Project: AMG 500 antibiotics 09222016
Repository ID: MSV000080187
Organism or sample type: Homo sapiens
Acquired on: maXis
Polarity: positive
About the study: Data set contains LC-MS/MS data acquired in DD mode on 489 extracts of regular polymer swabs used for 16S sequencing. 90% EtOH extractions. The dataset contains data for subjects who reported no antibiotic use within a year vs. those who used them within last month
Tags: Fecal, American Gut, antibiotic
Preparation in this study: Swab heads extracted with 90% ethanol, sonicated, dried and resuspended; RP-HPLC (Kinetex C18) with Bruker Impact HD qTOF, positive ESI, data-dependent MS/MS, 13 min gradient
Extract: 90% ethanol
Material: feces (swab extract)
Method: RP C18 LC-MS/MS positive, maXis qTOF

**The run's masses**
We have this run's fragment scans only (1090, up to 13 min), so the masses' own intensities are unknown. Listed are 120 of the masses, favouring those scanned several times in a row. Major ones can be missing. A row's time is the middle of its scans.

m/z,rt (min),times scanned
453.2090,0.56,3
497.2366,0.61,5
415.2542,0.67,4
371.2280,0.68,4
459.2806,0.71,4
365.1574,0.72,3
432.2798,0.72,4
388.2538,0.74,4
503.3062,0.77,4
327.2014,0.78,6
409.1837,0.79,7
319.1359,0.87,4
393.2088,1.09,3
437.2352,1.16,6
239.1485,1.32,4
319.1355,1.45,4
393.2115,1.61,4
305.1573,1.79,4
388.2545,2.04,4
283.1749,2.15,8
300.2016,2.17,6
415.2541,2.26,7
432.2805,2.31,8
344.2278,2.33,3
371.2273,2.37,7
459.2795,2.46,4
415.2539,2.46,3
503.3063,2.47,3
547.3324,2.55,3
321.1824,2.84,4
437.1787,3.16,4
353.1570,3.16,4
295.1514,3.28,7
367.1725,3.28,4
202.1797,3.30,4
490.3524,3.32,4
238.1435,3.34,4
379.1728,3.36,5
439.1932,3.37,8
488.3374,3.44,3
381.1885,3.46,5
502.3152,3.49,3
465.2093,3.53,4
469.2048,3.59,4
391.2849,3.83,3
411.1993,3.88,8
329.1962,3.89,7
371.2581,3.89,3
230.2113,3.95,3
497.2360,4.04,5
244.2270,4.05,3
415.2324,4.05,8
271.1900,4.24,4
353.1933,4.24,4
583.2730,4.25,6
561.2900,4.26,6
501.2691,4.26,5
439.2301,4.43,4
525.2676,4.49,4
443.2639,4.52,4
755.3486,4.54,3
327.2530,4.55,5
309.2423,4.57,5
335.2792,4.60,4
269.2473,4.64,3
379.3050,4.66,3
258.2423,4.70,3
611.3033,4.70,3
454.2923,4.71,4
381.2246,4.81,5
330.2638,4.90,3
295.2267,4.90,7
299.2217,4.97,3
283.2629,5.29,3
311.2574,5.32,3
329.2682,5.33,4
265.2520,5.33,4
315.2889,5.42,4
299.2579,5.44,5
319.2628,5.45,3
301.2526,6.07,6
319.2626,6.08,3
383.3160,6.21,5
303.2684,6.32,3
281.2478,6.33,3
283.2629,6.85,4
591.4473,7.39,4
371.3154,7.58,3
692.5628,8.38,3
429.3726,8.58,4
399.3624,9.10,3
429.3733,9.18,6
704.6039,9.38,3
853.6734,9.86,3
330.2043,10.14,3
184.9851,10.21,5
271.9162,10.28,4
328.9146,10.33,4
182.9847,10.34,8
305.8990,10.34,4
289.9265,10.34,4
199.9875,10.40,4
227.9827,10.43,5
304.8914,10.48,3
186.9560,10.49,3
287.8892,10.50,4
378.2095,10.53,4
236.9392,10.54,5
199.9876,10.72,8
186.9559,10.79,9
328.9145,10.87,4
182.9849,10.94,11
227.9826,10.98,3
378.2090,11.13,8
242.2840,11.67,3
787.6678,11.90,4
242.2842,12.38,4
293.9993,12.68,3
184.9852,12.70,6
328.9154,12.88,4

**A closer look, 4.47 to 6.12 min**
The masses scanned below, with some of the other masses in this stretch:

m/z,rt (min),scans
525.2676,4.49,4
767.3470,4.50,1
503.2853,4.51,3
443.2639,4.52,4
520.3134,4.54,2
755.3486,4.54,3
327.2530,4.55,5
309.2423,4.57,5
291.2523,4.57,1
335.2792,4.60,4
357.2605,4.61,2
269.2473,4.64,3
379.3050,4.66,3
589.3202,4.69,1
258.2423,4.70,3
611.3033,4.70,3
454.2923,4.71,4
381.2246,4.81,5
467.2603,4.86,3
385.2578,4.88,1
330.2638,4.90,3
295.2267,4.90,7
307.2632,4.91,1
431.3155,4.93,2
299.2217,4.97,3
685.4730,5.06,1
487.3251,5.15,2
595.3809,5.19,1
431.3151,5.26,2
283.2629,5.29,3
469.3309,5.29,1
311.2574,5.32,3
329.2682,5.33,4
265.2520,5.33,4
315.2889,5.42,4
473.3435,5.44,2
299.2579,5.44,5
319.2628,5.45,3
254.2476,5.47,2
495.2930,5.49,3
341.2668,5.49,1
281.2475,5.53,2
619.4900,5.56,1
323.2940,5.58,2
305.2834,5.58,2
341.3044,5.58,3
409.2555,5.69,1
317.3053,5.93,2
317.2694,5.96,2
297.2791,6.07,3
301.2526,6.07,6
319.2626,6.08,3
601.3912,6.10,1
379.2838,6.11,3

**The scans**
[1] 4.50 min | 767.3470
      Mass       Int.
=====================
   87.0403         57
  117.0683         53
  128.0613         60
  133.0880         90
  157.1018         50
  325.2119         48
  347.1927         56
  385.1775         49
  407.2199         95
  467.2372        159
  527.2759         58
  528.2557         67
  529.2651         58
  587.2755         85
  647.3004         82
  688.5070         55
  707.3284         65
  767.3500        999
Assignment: Unassigned.

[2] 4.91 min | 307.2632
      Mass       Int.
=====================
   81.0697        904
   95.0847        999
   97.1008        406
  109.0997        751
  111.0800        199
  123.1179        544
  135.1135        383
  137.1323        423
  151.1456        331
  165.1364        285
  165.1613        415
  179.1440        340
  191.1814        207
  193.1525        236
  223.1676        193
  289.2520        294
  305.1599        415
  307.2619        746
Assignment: Ion formula C20H35O2+; adduct and structure open.

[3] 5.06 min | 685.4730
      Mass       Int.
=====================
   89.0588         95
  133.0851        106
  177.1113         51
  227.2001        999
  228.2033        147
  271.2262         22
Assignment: Tentatively CCCCCCCCCCCC(=O)OCCOCCOCCOCCOCCOCCOCCOCCOCCOCCOCCO or a related isomer (C34H68O13, [M+H]+). Class: Fatty Acyls.
Peak formulas, by exact mass: 89.0588 C4H9O2+; 133.0851 C6H13O3+; 177.1113 C8H17O4+; 227.2001 C14H27O2+
Ranked candidates for C34H68O13 [M+H]+: 43% CCCCCCCCCCCC(=O)OCCOCCOCCOCCOCCOCCOCCOCCOCCOCCOCCO; 57% not listed

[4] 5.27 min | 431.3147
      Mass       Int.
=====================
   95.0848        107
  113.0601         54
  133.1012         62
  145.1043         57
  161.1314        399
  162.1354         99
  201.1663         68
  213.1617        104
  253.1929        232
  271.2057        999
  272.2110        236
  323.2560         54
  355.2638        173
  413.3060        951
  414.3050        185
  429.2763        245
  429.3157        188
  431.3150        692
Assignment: Tentative composition C27H43O4+. A better scan would help confirm this.

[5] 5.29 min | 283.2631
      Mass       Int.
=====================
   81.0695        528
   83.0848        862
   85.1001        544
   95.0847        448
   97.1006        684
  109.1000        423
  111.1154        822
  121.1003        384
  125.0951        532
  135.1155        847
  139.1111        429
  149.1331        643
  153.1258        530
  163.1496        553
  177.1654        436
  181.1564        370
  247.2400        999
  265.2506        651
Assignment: Ion formula C18H35O2+; adduct and structure open.
Peak formulas, by exact mass: 81.0695 C6H9+; 83.0848 C6H11+; 85.1001 C6H13+; 95.0847 C7H11+; 97.1006 C7H13+; 109.1000 C8H13+; 111.1154 C8H15+; 121.1003 C9H13+; 125.0951 C8H13O+; 135.1155 C10H15+; 139.1111 C9H15O+; 153.1258 C10H17O+; 247.2400 C18H31+ (2 H2O lost); 265.2506 C18H33O+ (H2O lost)

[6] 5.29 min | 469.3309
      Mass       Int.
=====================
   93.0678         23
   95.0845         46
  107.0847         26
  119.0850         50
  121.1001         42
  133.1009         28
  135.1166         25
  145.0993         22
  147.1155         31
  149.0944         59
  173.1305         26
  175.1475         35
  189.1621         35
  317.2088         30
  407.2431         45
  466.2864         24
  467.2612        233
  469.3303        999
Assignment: Fragments with one fitting formula: 147.1155 C11H15+, 135.1166 C10H15+, 133.1009 C10H13+, 121.1001 C9H13+, 119.0850 C9H11+, 107.0847 C8H11+, 95.0845 C7H11+.

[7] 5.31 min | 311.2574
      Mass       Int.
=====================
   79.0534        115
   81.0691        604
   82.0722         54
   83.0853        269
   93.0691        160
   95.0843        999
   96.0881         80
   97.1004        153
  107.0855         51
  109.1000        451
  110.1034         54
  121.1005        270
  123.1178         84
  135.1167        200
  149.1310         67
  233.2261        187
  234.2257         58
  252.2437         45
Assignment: Ion formula C19H35O3+; adduct and structure open. Class: Fatty Acyls.
Peak formulas, by exact mass: 79.0534 C6H7+; 81.0691 C6H9+; 83.0853 C6H11+; 93.0691 C7H9+; 95.0843 C7H11+; 97.1004 C7H13+; 107.0855 C8H11+; 109.1000 C8H13+; 121.1005 C9H13+; 135.1167 C10H15+; 149.1310 C11H17+; 233.2261 C17H29+ (C2H6O3 lost)

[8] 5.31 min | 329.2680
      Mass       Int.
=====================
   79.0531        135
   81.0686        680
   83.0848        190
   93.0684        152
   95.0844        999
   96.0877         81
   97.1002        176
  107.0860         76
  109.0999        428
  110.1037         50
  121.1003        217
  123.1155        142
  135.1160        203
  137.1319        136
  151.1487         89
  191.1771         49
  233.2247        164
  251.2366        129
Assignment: Tentatively Avocadene 1-acetate, C=CCCCCCCCCCCCC(O)CC(O)COC(C)=O or a related isomer (C19H36O4, [M+H]+). Class: Fatty Acyls.
Peak formulas, by exact mass: 79.0531 C6H7+; 81.0686 C6H9+; 83.0848 C6H11+; 93.0684 C7H9+; 95.0844 C7H11+; 97.1002 C7H13+; 109.0999 C8H13+; 121.1003 C9H13+; 123.1155 C9H15+; 135.1160 C10H15+; 137.1319 C10H17+; 233.2247 C17H29+; 251.2366 C17H31O+ (C2H6O3 lost)

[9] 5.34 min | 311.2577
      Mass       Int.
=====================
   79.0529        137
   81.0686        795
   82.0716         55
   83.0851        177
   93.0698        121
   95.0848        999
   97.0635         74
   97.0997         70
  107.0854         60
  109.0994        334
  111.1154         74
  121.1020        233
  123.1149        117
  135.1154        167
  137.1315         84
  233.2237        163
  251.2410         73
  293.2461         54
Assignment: Appears at about the same time as scan 8, and together they fit one molecule, C19H36O4, as [M+H]+ there and [M+H-H2O]+ here. That would make the ion C19H35O3+.
Peak formulas, by exact mass: 79.0529 C6H7+; 81.0686 C6H9+; 83.0851 C6H11+; 93.0698 C7H9+; 95.0848 C7H11+; 97.0635 C6H9O+; 97.0997 C7H13+; 107.0854 C8H11+; 111.1154 C8H15+; 135.1154 C10H15+; 137.1315 C10H17+; 293.2461 C19H33O2+ (H2O lost)

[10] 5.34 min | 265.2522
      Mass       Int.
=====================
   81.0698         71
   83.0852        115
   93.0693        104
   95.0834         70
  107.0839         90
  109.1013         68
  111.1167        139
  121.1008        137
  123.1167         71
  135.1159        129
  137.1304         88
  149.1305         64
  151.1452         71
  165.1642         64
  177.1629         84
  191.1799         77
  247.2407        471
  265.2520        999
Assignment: Ion formula C18H33O+; adduct and structure open. Class: Fatty Acyls.
Peak formulas, by exact mass: 81.0698 C6H9+; 83.0852 C6H11+; 93.0693 C7H9+; 109.1013 C8H13+; 111.1167 C8H15+; 121.1008 C9H13+; 123.1167 C9H15+; 135.1159 C10H15+; 177.1629 C13H21+ (C5H12O lost); 247.2407 C18H31+ (H2O lost); 265.2520 C18H33O+ precursor

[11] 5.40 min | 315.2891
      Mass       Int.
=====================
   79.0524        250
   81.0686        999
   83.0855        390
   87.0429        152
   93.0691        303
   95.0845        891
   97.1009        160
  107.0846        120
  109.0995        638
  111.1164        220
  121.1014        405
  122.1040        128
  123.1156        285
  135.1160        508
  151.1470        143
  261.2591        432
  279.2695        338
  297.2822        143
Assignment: C19H39O3+; most likely C19H38O3 as [M+H]+. No structure assigned.
Peak formulas, by exact mass: 81.0686 C6H9+; 83.0855 C6H11+; 87.0429 C4H7O2+; 93.0691 C7H9+; 95.0845 C7H11+; 97.1009 C7H13+; 107.0846 C8H11+; 111.1164 C8H15+; 121.1014 C9H13+; 123.1156 C9H15+; 135.1160 C10H15+; 151.1470 C11H19+

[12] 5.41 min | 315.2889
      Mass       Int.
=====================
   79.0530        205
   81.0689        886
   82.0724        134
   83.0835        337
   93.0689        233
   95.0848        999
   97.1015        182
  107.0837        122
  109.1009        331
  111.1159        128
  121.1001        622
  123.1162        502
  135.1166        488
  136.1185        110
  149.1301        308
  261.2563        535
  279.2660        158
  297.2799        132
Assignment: C19H39O3+; most likely C19H38O3 as [M+H]+. No structure assigned.
Peak formulas, by exact mass: 79.0530 C6H7+; 81.0689 C6H9+; 93.0689 C7H9+; 95.0848 C7H11+; 97.1015 C7H13+; 109.1009 C8H13+; 111.1159 C8H15+; 121.1001 C9H13+; 123.1162 C9H15+; 135.1166 C10H15+; 261.2563 C19H33+ (3 H2O lost); 279.2660 C19H35O+ (2 H2O lost)

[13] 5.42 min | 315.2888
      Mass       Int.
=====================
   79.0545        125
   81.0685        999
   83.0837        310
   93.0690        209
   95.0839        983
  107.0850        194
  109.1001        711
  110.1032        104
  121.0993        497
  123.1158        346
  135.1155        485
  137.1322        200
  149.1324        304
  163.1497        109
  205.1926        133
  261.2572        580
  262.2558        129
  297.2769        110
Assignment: C19H39O3+; most likely C19H38O3 as [M+H]+. No structure assigned.
Peak formulas, by exact mass: 79.0545 C6H7+; 81.0685 C6H9+; 93.0690 C7H9+; 107.0850 C8H11+; 109.1001 C8H13+; 123.1158 C9H15+; 135.1155 C10H15+; 137.1322 C10H17+; 149.1324 C11H17+; 261.2572 C19H33+ (3 H2O lost); 297.2769 C19H37O2+ (H2O lost)

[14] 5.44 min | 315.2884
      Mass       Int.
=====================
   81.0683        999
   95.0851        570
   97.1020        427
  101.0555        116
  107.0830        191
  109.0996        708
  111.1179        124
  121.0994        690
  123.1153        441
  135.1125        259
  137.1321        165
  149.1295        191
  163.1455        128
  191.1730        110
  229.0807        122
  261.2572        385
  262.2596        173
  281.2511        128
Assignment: Tentative composition C19H39O3+. This ion alone may not settle the call. Some main peaks are unassigned, so the spectrum may be mixed.

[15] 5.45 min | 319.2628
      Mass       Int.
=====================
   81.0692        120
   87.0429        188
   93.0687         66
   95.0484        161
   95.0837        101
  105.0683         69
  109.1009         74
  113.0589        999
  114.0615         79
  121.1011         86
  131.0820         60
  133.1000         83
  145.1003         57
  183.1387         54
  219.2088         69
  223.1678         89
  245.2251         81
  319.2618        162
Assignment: Ion formula C21H35O2+; adduct and structure open.
Peak formulas, by exact mass: 81.0692 C6H9+; 87.0429 C4H7O2+; 93.0687 C7H9+; 95.0484 C6H7O+; 105.0683 C8H9+; 109.1009 C8H13+; 113.0589 C6H9O2+; 121.1011 C9H13+; 133.1000 C10H13+; 145.1003 C11H13+; 219.2088 C16H27+; 223.1678 C14H23O2+ (C7H12 lost); 245.2251 C18H29+ (C3H6O2 lost); 319.2618 C21H35O2+ precursor

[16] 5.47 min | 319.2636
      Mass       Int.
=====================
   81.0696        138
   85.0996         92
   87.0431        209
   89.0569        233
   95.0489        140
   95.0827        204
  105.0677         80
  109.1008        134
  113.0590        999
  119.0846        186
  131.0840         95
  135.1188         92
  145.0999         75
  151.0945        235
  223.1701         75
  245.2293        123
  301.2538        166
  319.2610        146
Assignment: Ion formula C21H35O2+; adduct and structure open.
Peak formulas, by exact mass: 81.0696 C6H9+; 87.0431 C4H7O2+; 95.0489 C6H7O+; 109.1008 C8H13+; 113.0590 C6H9O2+; 119.0846 C9H11+; 131.0840 C10H11+; 145.0999 C11H13+; 319.2610 C21H35O2+ precursor
Ranked candidates for C21H34O2 [M+H]+: 25% 3alpha-hydroxy-5alpha-pregnan-20-one, CC(=O)C1CCC2C3CCC4CC(O)CCC4(C)C3CCC12C; 9% 5alpha-pregnan-20beta-ol-3-one, CC(O)C1CCC2C3CCC4CC(=O)CCC4(C)C3CCC12C; 7% CC(=O)OC1CCC2C3CCC4CCCCC4(C)C3CCC12C; 59% not listed

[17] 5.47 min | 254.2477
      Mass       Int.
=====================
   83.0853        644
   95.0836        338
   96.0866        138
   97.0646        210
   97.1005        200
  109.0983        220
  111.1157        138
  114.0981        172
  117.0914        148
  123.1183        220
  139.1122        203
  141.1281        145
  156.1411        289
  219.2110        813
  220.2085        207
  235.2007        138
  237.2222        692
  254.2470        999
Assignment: Tentative composition C16H32NO+.

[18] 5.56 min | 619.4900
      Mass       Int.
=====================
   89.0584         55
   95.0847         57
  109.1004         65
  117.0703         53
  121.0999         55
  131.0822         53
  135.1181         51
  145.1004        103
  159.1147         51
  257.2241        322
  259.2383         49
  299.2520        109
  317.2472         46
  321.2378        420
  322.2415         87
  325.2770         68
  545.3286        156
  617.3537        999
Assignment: Tentative composition C36H68NaO6+. A better scan would help confirm this.

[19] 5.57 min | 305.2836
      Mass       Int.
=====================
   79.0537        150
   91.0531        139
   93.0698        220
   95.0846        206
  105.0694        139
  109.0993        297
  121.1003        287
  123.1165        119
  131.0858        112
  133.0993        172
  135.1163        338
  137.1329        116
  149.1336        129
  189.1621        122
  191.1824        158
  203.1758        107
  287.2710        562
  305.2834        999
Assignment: Ion formula C21H37O+; adduct and structure open.
Peak formulas, by exact mass: 79.0537 C6H7+; 91.0531 C7H7+; 93.0698 C7H9+; 95.0846 C7H11+; 105.0694 C8H9+; 121.1003 C9H13+; 123.1165 C9H15+; 135.1163 C10H15+; 189.1621 C14H21+; 287.2710 C21H35+ (H2O lost); 305.2834 C21H37O+ precursor

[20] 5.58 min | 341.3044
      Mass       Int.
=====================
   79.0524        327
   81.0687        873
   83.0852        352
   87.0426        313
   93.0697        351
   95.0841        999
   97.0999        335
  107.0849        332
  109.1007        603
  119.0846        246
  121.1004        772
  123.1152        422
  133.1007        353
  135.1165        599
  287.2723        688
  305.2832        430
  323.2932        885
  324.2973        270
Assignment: C21H41O3+; most likely C21H40O3 as [M+H]+. No structure assigned.
Peak formulas, by exact mass: 81.0687 C6H9+; 83.0852 C6H11+; 87.0426 C4H7O2+; 93.0697 C7H9+; 95.0841 C7H11+; 97.0999 C7H13+; 107.0849 C8H11+; 109.1007 C8H13+; 119.0846 C9H11+; 121.1004 C9H13+; 123.1152 C9H15+; 133.1007 C10H13+; 135.1165 C10H15+; 287.2723 C21H35+ (3 H2O lost); 305.2832 C21H37O+ (2 H2O lost); 323.2932 C21H39O2+ (H2O lost)
Ranked candidates for C21H40O3 [M+H]+: 27% henicosa-12,15-diene-1,2,4-triol, CCCCCC=CCC=CCCCCCCCC(O)CC(O)CO; 5% henicosa-12,15-diene-1,2,3-triol, CCCCCC=CCC=CCCCCCCCCC(O)C(O)CO; 68% not listed

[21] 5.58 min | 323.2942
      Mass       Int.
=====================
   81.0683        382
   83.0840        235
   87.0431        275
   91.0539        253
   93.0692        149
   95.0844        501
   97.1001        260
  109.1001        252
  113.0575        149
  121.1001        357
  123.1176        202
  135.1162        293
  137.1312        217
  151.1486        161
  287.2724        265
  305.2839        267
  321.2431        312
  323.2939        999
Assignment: Elutes with scan 20, and the two masses fit one molecule, C21H40O3, as [M+H]+ there and [M+H-H2O]+ here. So this ion is probably C21H39O2+.
Peak formulas, by exact mass: 87.0431 C4H7O2+; 91.0539 C7H7+; 93.0692 C7H9+; 95.0844 C7H11+; 97.1001 C7H13+; 109.1001 C8H13+; 121.1001 C9H13+; 135.1162 C10H15+; 137.1312 C10H17+; 287.2724 C21H35+ (2 H2O lost); 323.2939 C21H39O2+ precursor

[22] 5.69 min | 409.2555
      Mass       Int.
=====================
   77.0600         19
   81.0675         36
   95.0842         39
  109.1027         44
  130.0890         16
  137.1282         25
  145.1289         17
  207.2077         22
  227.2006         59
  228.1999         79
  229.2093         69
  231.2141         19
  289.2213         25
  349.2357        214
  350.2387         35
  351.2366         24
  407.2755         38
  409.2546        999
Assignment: Tentative composition C21H38NaO6+.

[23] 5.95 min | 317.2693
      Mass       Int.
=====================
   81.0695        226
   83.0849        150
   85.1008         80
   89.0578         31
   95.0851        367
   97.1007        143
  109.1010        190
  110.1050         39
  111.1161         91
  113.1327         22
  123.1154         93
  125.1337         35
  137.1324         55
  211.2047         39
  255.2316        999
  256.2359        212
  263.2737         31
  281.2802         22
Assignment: Likely 2-(2-hydroxyethoxy)ethyl tetradecanoate, CCCCCCCCCCCCCC(=O)OCCOCCO or a close isomer (C18H36O4, [M+H]+). Class: Fatty Acyls.
Peak formulas, by exact mass: 81.0695 C6H9+; 83.0849 C6H11+; 85.1008 C6H13+; 95.0851 C7H11+; 97.1007 C7H13+; 109.1010 C8H13+; 111.1161 C8H15+; 123.1154 C9H15+; 137.1324 C10H17+; 255.2316 C16H31O2+ (C2H6O2 lost)

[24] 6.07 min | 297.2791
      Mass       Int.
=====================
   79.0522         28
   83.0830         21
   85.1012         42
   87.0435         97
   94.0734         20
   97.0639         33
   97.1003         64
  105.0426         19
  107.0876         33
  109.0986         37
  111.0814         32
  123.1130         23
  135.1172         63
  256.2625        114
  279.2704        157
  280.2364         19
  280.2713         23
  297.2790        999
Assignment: Tentative composition C19H37O2+. A better scan would help confirm this.

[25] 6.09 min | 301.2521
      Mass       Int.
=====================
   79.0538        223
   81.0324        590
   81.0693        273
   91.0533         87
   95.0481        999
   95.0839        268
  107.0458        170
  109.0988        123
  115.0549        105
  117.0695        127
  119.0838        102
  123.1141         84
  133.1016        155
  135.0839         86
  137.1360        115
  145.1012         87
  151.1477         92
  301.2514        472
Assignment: Tentative composition C21H33O+. A better scan would help confirm this.
Peak formulas, by exact mass: 79.0538 C6H7+; 81.0324 C5H5O+; 81.0693 C6H9+; 91.0533 C7H7+; 95.0481 C6H7O+; 117.0695 C9H9+; 145.1012 C11H13+; 151.1477 C11H19+; 301.2514 C21H33O+ precursor
Ranked candidates for C21H32O [M+H]+: 7% Allylestrenol, C=CCC1(O)CCC2C3CCC4=CCCCC4C3CCC21C; 3% 2-[(1E,8Z,11Z)-heptadeca-1,8,11-trienyl]furan, CCCCCC=CCC=CCCCCCC=Cc1ccco1; 90% not listed

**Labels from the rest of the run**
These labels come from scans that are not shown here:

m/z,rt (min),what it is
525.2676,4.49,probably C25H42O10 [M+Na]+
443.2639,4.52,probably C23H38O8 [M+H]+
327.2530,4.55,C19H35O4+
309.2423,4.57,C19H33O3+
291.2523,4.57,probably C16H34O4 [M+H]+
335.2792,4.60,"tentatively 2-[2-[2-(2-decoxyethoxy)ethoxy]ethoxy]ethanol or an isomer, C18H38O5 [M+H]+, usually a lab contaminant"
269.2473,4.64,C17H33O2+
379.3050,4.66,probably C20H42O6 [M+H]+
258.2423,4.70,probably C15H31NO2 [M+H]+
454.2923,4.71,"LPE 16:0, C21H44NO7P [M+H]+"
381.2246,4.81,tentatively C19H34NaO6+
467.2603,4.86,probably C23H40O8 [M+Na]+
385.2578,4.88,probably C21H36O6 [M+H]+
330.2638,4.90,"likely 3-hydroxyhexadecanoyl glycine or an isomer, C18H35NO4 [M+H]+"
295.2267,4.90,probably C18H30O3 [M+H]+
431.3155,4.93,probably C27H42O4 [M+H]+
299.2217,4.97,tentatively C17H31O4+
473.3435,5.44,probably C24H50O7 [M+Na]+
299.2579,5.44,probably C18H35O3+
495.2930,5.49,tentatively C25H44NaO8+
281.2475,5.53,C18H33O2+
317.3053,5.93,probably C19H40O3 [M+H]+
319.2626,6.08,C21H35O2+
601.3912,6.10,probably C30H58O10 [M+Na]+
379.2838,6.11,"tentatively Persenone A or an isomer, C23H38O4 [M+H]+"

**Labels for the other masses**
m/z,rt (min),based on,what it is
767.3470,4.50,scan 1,no label
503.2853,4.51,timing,probably [M+H]+ of the molecule that gives 525.2676 (C25H42O10)
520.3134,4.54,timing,probably [M+NH4]+ of the molecule that gives 525.2676 (C25H42O10)
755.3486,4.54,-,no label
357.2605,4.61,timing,"probably [M+Na]+ of the molecule that gives 335.2792 (C18H38O5), usually a lab contaminant"
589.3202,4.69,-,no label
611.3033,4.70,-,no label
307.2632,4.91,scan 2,probably C20H35O2+
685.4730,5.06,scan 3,"tentatively CCCCCCCCCCCC(=O)OCCOCCOCCOCCOCCOCCOCCOCCOCCOCCOCCO or an isomer, C34H68O13 [M+H]+, usually a lab contaminant"
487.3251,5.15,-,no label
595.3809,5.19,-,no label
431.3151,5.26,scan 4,tentatively C27H43O4+
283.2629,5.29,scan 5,C18H35O2+
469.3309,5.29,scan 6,no label
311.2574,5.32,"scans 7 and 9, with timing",probably [M+H-H2O]+ of the molecule that gives 329.2682 (tentatively Avocadene 1-acetate or an isomer)
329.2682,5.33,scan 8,"tentatively Avocadene 1-acetate or an isomer, C19H36O4 [M+H]+"
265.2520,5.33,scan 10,C18H33O+
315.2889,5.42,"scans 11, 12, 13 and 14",probably C19H38O3 [M+H]+
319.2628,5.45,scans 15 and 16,C21H35O2+
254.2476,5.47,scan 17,tentatively C16H32NO+
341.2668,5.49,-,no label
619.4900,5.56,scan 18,tentatively C36H68NaO6+
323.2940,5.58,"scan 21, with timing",probably [M+H-H2O]+ of the molecule that gives 341.3044 (C21H40O3)
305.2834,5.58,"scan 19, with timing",probably [M+H-2H2O]+ of the molecule that gives 341.3044 (C21H40O3)
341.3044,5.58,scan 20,probably C21H40O3 [M+H]+
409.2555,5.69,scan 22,tentatively C21H38NaO6+
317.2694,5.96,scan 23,"likely 2-(2-hydroxyethoxy)ethyl tetradecanoate or an isomer, C18H36O4 [M+H]+, usually a lab contaminant"
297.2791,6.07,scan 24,tentatively C19H37O2+
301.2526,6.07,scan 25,tentatively C21H33O+

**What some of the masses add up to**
- At 4.49 min, 3 masses probably come from one molecule, C25H42O10: 525.2676 [M+Na]+, 503.2853 [M+H]+ and 520.3134 [M+NH4]+.
- At 4.60 min, 2 masses probably come from one molecule, tentatively 2-[2-[2-(2-decoxyethoxy)ethoxy]ethoxy]ethanol or an isomer (C18H38O5), usually a lab contaminant: 335.2792 [M+H]+ and 357.2605 [M+Na]+.
- At 5.33 min, 2 masses probably come from one molecule, tentatively Avocadene 1-acetate or an isomer (C19H36O4): 329.2682 [M+H]+ and 311.2574 [M+H-H2O]+.
- At 5.58 min, 3 masses probably come from one molecule, C21H40O3: 341.3044 [M+H]+, 323.2940 [M+H-H2O]+ and 305.2834 [M+H-2H2O]+.